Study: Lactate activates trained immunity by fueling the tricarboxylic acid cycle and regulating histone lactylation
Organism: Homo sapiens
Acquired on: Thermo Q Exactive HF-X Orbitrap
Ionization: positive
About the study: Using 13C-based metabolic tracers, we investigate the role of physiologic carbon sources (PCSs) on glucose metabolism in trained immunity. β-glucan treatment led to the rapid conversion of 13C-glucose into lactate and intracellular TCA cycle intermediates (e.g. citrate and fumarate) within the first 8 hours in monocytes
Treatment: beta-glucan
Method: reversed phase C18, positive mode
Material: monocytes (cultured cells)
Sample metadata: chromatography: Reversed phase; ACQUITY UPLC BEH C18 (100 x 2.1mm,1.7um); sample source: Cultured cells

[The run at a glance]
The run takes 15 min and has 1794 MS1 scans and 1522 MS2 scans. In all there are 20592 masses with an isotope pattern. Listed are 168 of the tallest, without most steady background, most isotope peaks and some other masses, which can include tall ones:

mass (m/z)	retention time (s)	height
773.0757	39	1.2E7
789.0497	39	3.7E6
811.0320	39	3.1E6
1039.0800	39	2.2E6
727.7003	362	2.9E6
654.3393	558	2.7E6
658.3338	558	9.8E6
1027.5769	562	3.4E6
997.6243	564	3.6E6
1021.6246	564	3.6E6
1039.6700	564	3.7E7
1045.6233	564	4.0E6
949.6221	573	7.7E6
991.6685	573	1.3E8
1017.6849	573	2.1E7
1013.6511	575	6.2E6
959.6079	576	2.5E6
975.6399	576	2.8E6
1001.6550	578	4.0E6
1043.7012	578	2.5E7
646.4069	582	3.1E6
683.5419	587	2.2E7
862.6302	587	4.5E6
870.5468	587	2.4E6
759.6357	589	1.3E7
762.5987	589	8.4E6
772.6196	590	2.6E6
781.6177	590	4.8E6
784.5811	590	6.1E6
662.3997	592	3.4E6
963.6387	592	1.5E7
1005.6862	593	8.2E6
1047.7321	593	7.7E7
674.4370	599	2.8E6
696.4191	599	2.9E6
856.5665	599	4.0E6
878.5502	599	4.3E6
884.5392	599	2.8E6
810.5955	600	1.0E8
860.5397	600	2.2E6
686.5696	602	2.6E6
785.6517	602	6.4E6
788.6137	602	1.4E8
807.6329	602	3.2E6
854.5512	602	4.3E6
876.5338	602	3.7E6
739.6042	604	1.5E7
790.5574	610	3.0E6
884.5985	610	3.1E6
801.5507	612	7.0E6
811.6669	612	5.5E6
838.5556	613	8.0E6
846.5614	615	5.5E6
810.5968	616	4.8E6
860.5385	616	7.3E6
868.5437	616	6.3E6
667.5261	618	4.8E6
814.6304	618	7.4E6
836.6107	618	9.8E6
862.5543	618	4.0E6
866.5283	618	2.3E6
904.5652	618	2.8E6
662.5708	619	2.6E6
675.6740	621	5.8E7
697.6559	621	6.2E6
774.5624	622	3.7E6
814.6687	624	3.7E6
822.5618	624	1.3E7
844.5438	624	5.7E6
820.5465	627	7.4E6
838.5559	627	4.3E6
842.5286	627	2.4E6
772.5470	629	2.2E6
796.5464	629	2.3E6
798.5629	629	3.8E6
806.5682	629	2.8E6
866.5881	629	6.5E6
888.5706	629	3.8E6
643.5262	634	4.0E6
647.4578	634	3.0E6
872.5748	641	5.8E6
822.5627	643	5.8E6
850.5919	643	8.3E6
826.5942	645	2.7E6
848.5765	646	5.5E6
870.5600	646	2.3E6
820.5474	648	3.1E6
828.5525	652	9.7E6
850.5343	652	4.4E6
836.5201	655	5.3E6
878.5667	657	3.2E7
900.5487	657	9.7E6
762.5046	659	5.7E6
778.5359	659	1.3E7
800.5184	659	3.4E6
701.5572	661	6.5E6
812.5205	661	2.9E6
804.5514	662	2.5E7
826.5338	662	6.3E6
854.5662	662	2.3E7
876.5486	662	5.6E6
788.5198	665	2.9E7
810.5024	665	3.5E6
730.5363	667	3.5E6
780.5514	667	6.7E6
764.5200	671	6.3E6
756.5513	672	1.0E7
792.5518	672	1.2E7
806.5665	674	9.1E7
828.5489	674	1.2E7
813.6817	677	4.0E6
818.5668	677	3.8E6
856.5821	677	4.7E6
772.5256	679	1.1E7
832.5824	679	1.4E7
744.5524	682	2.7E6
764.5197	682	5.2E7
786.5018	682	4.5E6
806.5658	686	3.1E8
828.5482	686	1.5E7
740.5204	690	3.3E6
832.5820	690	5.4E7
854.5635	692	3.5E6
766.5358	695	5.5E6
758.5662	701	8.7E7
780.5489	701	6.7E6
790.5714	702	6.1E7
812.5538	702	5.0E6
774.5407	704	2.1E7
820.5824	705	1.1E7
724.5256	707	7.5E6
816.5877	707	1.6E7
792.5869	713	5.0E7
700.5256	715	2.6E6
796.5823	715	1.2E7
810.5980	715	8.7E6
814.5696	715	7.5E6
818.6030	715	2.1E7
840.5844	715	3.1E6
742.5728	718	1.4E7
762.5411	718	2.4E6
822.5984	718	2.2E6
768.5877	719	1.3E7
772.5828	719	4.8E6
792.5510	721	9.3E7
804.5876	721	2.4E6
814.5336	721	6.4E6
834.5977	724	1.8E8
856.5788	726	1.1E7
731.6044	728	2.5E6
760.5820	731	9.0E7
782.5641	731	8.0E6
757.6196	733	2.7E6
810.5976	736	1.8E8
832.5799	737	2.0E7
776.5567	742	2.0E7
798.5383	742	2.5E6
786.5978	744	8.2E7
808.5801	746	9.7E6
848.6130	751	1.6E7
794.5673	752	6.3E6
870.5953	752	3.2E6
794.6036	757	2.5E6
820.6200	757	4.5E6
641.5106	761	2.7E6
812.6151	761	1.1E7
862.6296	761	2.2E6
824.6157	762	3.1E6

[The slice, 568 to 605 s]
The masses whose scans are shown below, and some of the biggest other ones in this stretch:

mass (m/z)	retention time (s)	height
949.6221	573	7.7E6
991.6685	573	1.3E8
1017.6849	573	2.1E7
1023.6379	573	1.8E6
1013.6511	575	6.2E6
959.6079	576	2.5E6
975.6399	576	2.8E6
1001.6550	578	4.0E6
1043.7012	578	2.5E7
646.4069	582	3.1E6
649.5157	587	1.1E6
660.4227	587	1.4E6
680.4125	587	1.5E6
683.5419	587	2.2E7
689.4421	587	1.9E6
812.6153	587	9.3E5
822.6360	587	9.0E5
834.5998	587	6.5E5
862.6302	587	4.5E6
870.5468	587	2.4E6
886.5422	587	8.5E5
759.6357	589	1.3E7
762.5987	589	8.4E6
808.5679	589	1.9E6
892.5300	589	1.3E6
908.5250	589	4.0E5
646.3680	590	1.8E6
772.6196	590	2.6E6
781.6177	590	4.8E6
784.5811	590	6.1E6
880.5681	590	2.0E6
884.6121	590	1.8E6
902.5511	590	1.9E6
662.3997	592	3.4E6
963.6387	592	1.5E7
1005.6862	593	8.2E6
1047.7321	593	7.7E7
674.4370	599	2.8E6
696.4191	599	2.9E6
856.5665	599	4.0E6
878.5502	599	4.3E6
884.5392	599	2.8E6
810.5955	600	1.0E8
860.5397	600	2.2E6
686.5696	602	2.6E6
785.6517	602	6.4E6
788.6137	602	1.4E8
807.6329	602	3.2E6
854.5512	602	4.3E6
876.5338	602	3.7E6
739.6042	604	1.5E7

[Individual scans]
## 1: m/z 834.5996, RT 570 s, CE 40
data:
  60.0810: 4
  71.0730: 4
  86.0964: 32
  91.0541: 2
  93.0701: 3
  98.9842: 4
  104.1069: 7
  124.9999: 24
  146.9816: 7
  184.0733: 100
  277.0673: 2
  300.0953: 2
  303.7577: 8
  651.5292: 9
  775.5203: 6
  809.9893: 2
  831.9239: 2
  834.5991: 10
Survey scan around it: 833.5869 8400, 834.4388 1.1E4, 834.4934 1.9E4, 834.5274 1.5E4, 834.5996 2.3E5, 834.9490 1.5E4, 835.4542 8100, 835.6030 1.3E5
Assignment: [M+H]+ of PC 40:6, C48H84NO8P.
Assigned peaks: 60.0810 C3H10N+; 86.0964 C5H12N+; 104.1069 C5H14NO+; 834.5991 C48H85NO8P+ (precursor)

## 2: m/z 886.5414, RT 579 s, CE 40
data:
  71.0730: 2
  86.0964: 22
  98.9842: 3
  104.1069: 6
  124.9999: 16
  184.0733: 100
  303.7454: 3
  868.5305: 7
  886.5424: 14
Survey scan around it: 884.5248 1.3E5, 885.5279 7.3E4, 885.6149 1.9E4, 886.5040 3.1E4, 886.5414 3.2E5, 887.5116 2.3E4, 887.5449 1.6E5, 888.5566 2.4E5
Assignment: Fragments with one fitting formula: 104.1069 C5H14NO+, 86.0964 C5H12N+.

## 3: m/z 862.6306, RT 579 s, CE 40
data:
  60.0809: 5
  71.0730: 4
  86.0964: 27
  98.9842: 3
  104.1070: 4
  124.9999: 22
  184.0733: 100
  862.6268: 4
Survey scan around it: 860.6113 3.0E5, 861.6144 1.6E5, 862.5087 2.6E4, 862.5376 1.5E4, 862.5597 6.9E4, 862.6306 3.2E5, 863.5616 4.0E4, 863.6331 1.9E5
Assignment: Lipid: PC 42:6 (C50H88NO8P, [M+H]+).
Assigned peaks: 60.0809 C3H10N+; 86.0964 C5H12N+; 862.6268 C50H89NO8P+ (precursor)

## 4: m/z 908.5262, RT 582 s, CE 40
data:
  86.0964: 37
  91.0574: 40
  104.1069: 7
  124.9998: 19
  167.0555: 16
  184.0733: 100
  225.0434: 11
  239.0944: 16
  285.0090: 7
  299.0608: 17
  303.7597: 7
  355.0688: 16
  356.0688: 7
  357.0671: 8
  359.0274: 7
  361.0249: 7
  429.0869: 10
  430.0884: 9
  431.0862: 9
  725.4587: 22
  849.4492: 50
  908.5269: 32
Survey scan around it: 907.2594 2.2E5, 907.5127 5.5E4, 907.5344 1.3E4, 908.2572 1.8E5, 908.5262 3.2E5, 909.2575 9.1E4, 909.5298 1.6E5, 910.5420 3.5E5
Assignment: Fragments with one fitting formula: 104.1069 C5H14NO+, 86.0964 C5H12N+.

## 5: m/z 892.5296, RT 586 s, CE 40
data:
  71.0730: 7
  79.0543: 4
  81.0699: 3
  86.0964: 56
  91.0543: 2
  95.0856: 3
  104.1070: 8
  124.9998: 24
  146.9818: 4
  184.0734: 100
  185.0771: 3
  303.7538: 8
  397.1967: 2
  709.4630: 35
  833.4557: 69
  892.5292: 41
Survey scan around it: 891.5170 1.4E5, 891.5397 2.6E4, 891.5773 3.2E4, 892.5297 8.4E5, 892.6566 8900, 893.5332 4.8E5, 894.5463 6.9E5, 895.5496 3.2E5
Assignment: Ion formula probably C46H80NNaO12P+. Another ion of the same compound would help confirm this.
Assigned peaks: 86.0964 C5H12N+; 104.1070 C5H14NO+; 833.4557 C43H71NaO12P+; 892.5292 C46H80NNaO12P+ (precursor)

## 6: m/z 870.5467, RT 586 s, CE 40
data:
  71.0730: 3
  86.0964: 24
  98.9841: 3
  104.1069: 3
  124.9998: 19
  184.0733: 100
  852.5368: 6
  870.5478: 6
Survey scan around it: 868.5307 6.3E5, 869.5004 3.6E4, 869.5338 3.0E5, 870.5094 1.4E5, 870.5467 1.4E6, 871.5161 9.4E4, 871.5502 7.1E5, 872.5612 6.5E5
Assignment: Ion formula probably C46H81NO12P+.
Structure candidates, most likely first: CCCCCC(O)C=CC1C(=O)CC(O)C1CCCCCCC(=O)OC(COC(=O)CCCCCCCCc1oc(CCC)c(C)c1C)COP(=O)(O)OCC[N+](C)(C)C as [M+H]+: 0.15; CCCCCC(O)C=CC1C(=O)CC(O)C1CCCCCCC(=O)OCC(COP(=O)(O)OCC[N+](C)(C)C)OC(=O)CCCCCCCCc1oc(CCC)c(C)c1C as [M+H]+: 0.08; CCC=CCC(C=CC1C2CC(OO2)C1CC=CCCCC(=O)OC(COC(=O)CCCCCCCC=CCCCCCCCC)COP(=O)([O-])OCC[N+](C)(C)C)OO as [M+H]+: 0.03; other: 0.74
Assigned peaks: 86.0964 C5H12N+; 852.5368 C46H79NO11P+; 870.5478 C46H81NO12P+ (precursor)

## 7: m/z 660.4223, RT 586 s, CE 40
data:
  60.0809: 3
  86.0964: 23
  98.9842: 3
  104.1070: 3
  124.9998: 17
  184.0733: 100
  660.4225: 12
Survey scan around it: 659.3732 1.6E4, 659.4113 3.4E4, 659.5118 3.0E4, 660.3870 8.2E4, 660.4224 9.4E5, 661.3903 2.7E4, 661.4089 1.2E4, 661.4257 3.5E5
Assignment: A weak lead: PC 26:2;O2, C34H64NO10P, [M+H-H2O]+.
Assigned peaks: 86.0964 C5H12N+; 660.4225 C34H63NO9P+ (precursor)

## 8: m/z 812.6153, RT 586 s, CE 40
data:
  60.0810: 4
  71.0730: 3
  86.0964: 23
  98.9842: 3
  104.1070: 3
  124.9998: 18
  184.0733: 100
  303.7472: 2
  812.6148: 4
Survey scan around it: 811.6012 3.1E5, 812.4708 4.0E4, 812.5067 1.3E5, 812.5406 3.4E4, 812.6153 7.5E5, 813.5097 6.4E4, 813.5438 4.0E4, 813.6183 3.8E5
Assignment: Level 3: PC 38:3 | C46H86NO8P | [M+H]+. Only the total of carbons and double bonds is known.
Assigned peaks: 60.0810 C3H10N+; 86.0964 C5H12N+; 812.6148 C46H87NO8P+ (precursor)

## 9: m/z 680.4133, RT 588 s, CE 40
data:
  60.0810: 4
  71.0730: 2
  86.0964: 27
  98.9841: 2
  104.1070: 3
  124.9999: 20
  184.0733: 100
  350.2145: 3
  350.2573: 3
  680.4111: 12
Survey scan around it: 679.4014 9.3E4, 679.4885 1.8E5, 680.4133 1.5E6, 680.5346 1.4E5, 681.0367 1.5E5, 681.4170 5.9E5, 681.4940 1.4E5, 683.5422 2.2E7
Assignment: Ion formula probably C33H63NO11P+.
Assigned peaks: 86.0964 C5H12N+; 680.4111 C33H63NO11P+ (precursor)

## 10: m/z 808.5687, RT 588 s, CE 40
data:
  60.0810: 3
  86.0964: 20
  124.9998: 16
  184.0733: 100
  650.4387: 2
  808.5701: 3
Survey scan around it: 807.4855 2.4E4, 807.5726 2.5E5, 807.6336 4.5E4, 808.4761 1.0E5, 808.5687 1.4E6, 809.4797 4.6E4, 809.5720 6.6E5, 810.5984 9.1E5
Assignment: Tentatively CCCCCCCCCCCCCCCC(=O)OCC(COP(=O)([O-])OCC[N+](C)(C)C)OC(=O)CCCCCCCC1OOC(CCCCCCCC)O1 or a related isomer (C42H82NO11P, [M+H]+).
Structure candidates for C42H82NO11P [M+H]+, most likely first: CCCCCCCCCCCCCCCC(=O)OCC(COP(=O)([O-])OCC[N+](C)(C)C)OC(=O)CCCCCCCC1OOC(CCCCCCCC)O1: 0.33; other: 0.67
Assigned peaks: 86.0964 C5H12N+; 808.5701 C42H83NO11P+ (precursor)

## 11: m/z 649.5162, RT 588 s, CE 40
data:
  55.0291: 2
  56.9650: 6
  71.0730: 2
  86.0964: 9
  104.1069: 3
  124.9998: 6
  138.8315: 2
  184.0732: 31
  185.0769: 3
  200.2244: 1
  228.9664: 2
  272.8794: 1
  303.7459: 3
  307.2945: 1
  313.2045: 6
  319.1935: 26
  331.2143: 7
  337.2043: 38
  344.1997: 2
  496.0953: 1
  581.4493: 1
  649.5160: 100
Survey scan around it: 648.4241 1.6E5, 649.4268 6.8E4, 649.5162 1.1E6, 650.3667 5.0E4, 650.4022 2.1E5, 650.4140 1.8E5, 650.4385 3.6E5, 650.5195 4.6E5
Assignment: Fragments with one fitting formula: 104.1069 C5H14NO+, 86.0964 C5H12N+.

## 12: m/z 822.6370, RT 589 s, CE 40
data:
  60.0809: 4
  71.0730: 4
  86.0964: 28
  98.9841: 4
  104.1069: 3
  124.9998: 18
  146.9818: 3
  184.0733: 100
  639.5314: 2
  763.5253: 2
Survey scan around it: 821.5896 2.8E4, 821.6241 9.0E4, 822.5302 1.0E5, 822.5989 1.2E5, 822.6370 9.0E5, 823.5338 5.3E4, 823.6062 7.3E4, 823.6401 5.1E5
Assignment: Likely the lipid PC O-40:5 (C48H88NO7P, [M+H]+).
Assigned peaks: 86.0964 C5H12N+

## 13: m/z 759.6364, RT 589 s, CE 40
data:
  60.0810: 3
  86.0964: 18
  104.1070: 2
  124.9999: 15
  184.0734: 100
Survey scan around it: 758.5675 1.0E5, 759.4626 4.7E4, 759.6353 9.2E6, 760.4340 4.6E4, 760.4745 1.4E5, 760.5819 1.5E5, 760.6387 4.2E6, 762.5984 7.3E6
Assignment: Lipid: SM 38:1;O2 (C43H87N2O6P, [M+H]+).
Assigned peaks: 86.0964 C5H12N+

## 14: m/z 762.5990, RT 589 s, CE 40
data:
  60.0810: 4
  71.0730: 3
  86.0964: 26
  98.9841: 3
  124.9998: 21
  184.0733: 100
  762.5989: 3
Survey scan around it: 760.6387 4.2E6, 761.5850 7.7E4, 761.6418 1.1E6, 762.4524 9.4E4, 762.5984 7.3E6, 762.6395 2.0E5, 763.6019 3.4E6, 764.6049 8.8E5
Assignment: Level 3: PC 34:0 | C42H84NO8P | [M+H]+.
Assigned peaks: 86.0964 C5H12N+; 762.5989 C42H85NO8P+ (precursor)

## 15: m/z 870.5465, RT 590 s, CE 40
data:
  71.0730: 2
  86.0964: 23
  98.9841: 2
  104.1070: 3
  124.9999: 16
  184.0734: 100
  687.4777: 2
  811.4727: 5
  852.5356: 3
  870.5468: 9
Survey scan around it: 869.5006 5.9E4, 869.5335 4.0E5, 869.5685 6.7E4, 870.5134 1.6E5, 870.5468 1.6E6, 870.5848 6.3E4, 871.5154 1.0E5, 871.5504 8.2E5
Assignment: Ion formula probably C46H81NO12P+.
Structure candidates, most likely first: CCCCCC(O)C=CC1C(=O)CC(O)C1CCCCCCC(=O)OC(COC(=O)CCCCCCCCc1oc(CCC)c(C)c1C)COP(=O)(O)OCC[N+](C)(C)C as [M+H]+: 0.15; CCCCCC(O)C=CC1C(=O)CC(O)C1CCCCCCC(=O)OCC(COP(=O)(O)OCC[N+](C)(C)C)OC(=O)CCCCCCCCc1oc(CCC)c(C)c1C as [M+H]+: 0.08; CCC=CCC(C=CC1C2CC(OO2)C1CC=CCCCC(=O)OC(COC(=O)CCCCCCCC=CCCCCCCCC)COP(=O)([O-])OCC[N+](C)(C)C)OO as [M+H]+: 0.03; other: 0.74
Assigned peaks: 86.0964 C5H12N+; 811.4727 C43H72O12P+; 870.5468 C46H81NO12P+ (precursor)

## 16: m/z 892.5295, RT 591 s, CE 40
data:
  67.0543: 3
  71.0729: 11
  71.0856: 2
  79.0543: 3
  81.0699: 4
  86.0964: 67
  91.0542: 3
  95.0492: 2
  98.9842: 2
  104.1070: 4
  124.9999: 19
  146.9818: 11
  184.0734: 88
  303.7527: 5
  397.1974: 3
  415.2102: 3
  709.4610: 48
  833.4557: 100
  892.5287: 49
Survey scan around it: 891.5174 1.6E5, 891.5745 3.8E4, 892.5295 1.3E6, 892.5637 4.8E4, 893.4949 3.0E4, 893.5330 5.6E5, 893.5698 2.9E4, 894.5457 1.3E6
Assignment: A weak lead: PC 38:6;O4, C46H80NO12P, [M+Na]+.
Assigned peaks: 86.0964 C5H12N+; 146.9818 C2H5NaO4P+; 833.4557 C43H71NaO12P+; 892.5287 C46H80NNaO12P+ (precursor)

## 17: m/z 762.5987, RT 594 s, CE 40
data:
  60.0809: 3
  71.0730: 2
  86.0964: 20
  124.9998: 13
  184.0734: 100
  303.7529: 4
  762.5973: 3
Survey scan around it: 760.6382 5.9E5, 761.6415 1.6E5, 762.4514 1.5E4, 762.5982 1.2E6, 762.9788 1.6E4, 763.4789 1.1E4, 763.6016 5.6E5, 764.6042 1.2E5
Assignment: Lipid: PC 34:0 (C42H84NO8P, [M+H]+). Only the total of carbons and double bonds is known.
Assigned peaks: 86.0964 C5H12N+; 762.5973 C42H85NO8P+ (precursor)

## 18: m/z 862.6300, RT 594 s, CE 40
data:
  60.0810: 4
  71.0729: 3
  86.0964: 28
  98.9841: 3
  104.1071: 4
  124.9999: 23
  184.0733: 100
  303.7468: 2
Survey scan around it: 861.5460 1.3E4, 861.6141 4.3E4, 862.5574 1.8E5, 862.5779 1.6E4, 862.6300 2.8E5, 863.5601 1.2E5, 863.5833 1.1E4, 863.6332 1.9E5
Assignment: PC 42:6, C50H88NO8P, [M+H]+; phosphatidylcholine by its class-specific fragments.
Assigned peaks: 86.0964 C5H12N+

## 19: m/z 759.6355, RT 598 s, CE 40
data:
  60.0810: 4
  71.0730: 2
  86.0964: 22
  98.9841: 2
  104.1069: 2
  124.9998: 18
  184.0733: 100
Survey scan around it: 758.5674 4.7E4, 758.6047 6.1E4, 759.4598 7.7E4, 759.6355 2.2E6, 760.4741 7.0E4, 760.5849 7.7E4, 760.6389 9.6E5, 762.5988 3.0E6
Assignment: Level 3: SM 38:1;O2 | C43H87N2O6P | [M+H]+.
Assigned peaks: 86.0964 C5H12N+

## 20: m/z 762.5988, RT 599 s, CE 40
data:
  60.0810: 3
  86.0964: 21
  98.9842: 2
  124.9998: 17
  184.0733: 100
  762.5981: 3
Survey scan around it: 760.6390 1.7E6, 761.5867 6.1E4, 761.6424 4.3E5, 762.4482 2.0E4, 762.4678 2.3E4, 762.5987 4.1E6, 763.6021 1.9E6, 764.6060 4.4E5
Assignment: Level 3: PC 34:0 | C42H84NO8P | [M+H]+. Only the total of carbons and double bonds is known.
Assigned peaks: 86.0964 C5H12N+; 762.5981 C42H85NO8P+ (precursor)

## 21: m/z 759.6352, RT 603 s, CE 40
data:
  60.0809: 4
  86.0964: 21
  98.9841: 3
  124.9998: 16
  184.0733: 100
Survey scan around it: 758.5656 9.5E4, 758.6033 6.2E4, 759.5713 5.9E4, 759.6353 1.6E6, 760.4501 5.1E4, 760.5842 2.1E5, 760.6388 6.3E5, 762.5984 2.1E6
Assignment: [M+H]+ of SM 38:1;O2, C43H87N2O6P (rule-based lipid annotation).
Assigned peaks: 60.0809 C3H10N+; 86.0964 C5H12N+

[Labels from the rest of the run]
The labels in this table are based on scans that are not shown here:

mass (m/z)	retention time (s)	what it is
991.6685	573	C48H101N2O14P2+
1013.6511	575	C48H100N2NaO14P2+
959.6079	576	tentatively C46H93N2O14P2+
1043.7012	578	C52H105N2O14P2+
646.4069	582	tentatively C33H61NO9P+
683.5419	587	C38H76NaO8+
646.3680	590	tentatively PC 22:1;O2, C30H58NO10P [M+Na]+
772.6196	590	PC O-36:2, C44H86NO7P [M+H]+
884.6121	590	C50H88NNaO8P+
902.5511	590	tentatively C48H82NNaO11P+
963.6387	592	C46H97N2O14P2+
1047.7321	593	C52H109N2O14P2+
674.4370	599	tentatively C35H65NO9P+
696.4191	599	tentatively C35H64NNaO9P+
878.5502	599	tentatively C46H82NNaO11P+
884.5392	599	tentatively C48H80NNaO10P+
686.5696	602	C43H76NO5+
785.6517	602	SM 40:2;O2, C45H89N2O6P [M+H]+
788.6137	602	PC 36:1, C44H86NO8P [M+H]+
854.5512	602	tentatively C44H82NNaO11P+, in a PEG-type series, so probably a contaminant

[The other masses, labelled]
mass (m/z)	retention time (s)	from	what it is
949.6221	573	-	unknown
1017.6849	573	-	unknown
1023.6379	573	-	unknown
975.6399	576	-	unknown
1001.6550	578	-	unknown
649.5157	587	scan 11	unknown
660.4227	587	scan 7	tentatively PC 26:2;O2, C34H64NO10P [M+H-H2O]+
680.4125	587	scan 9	tentatively C33H63NO11P+
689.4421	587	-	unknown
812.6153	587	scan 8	PC 38:3, C46H86NO8P [M+H]+
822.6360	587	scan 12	likely PC O-40:5, C48H88NO7P [M+H]+
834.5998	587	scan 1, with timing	PC 40:6, C48H84NO8P [M+H]+, though it may just be [M+Na]+ of the molecule that gives 812.6153 (PC 38:3)
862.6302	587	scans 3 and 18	PC 42:6, C50H88NO8P [M+H]+
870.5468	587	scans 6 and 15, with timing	probably [M+H]+ of the molecule that gives 892.5300 (tentatively PC 38:6;O4)
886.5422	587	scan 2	unknown
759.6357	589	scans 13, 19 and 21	SM 38:1;O2, C43H87N2O6P [M+H]+
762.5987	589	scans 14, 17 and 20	PC 34:0, C42H84NO8P [M+H]+
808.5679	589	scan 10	tentatively CCCCCCCCCCCCCCCC(=O)OCC(COP(=O)([O-])OCC[N+](C)(C)C)OC(=O)CCCCCCCC1OOC(CCCCCCCC)O1 or an isomer, C42H82NO11P [M+H]+
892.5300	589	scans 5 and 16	tentatively PC 38:6;O4, C46H80NO12P [M+Na]+
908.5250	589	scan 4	unknown
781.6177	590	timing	probably [M+Na]+ of the molecule that gives 759.6357 (SM 38:1;O2)
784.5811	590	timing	probably [M+Na]+ of the molecule that gives 762.5987 (PC 34:0)
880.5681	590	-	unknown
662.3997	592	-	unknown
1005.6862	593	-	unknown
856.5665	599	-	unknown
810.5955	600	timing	probably [M+Na]+ of the molecule that gives 788.6137 (PC 36:1)
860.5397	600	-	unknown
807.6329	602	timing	probably [M+Na]+ of the molecule that gives 785.6517 (SM 40:2;O2)
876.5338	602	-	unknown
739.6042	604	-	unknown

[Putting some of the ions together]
- At 589 s, 2 masses probably come from one molecule, SM 38:1;O2 (C43H87N2O6P): 759.6357 [M+H]+ and 781.6177 [M+Na]+.
- At 589 s, 2 masses probably come from one molecule, PC 34:0 (C42H84NO8P): 762.5987 [M+H]+ and 784.5811 [M+Na]+.
- At 589 s, 2 masses probably come from one molecule, tentatively PC 38:6;O4 (C46H80NO12P): 892.5300 [M+Na]+ and 870.5468 [M+H]+.
- At 602 s, 2 masses probably come from one molecule, PC 36:1 (C44H86NO8P): 788.6137 [M+H]+ and 810.5955 [M+Na]+.
- At 602 s, 2 masses probably come from one molecule, SM 40:2;O2 (C45H89N2O6P): 785.6517 [M+H]+ and 807.6329 [M+Na]+.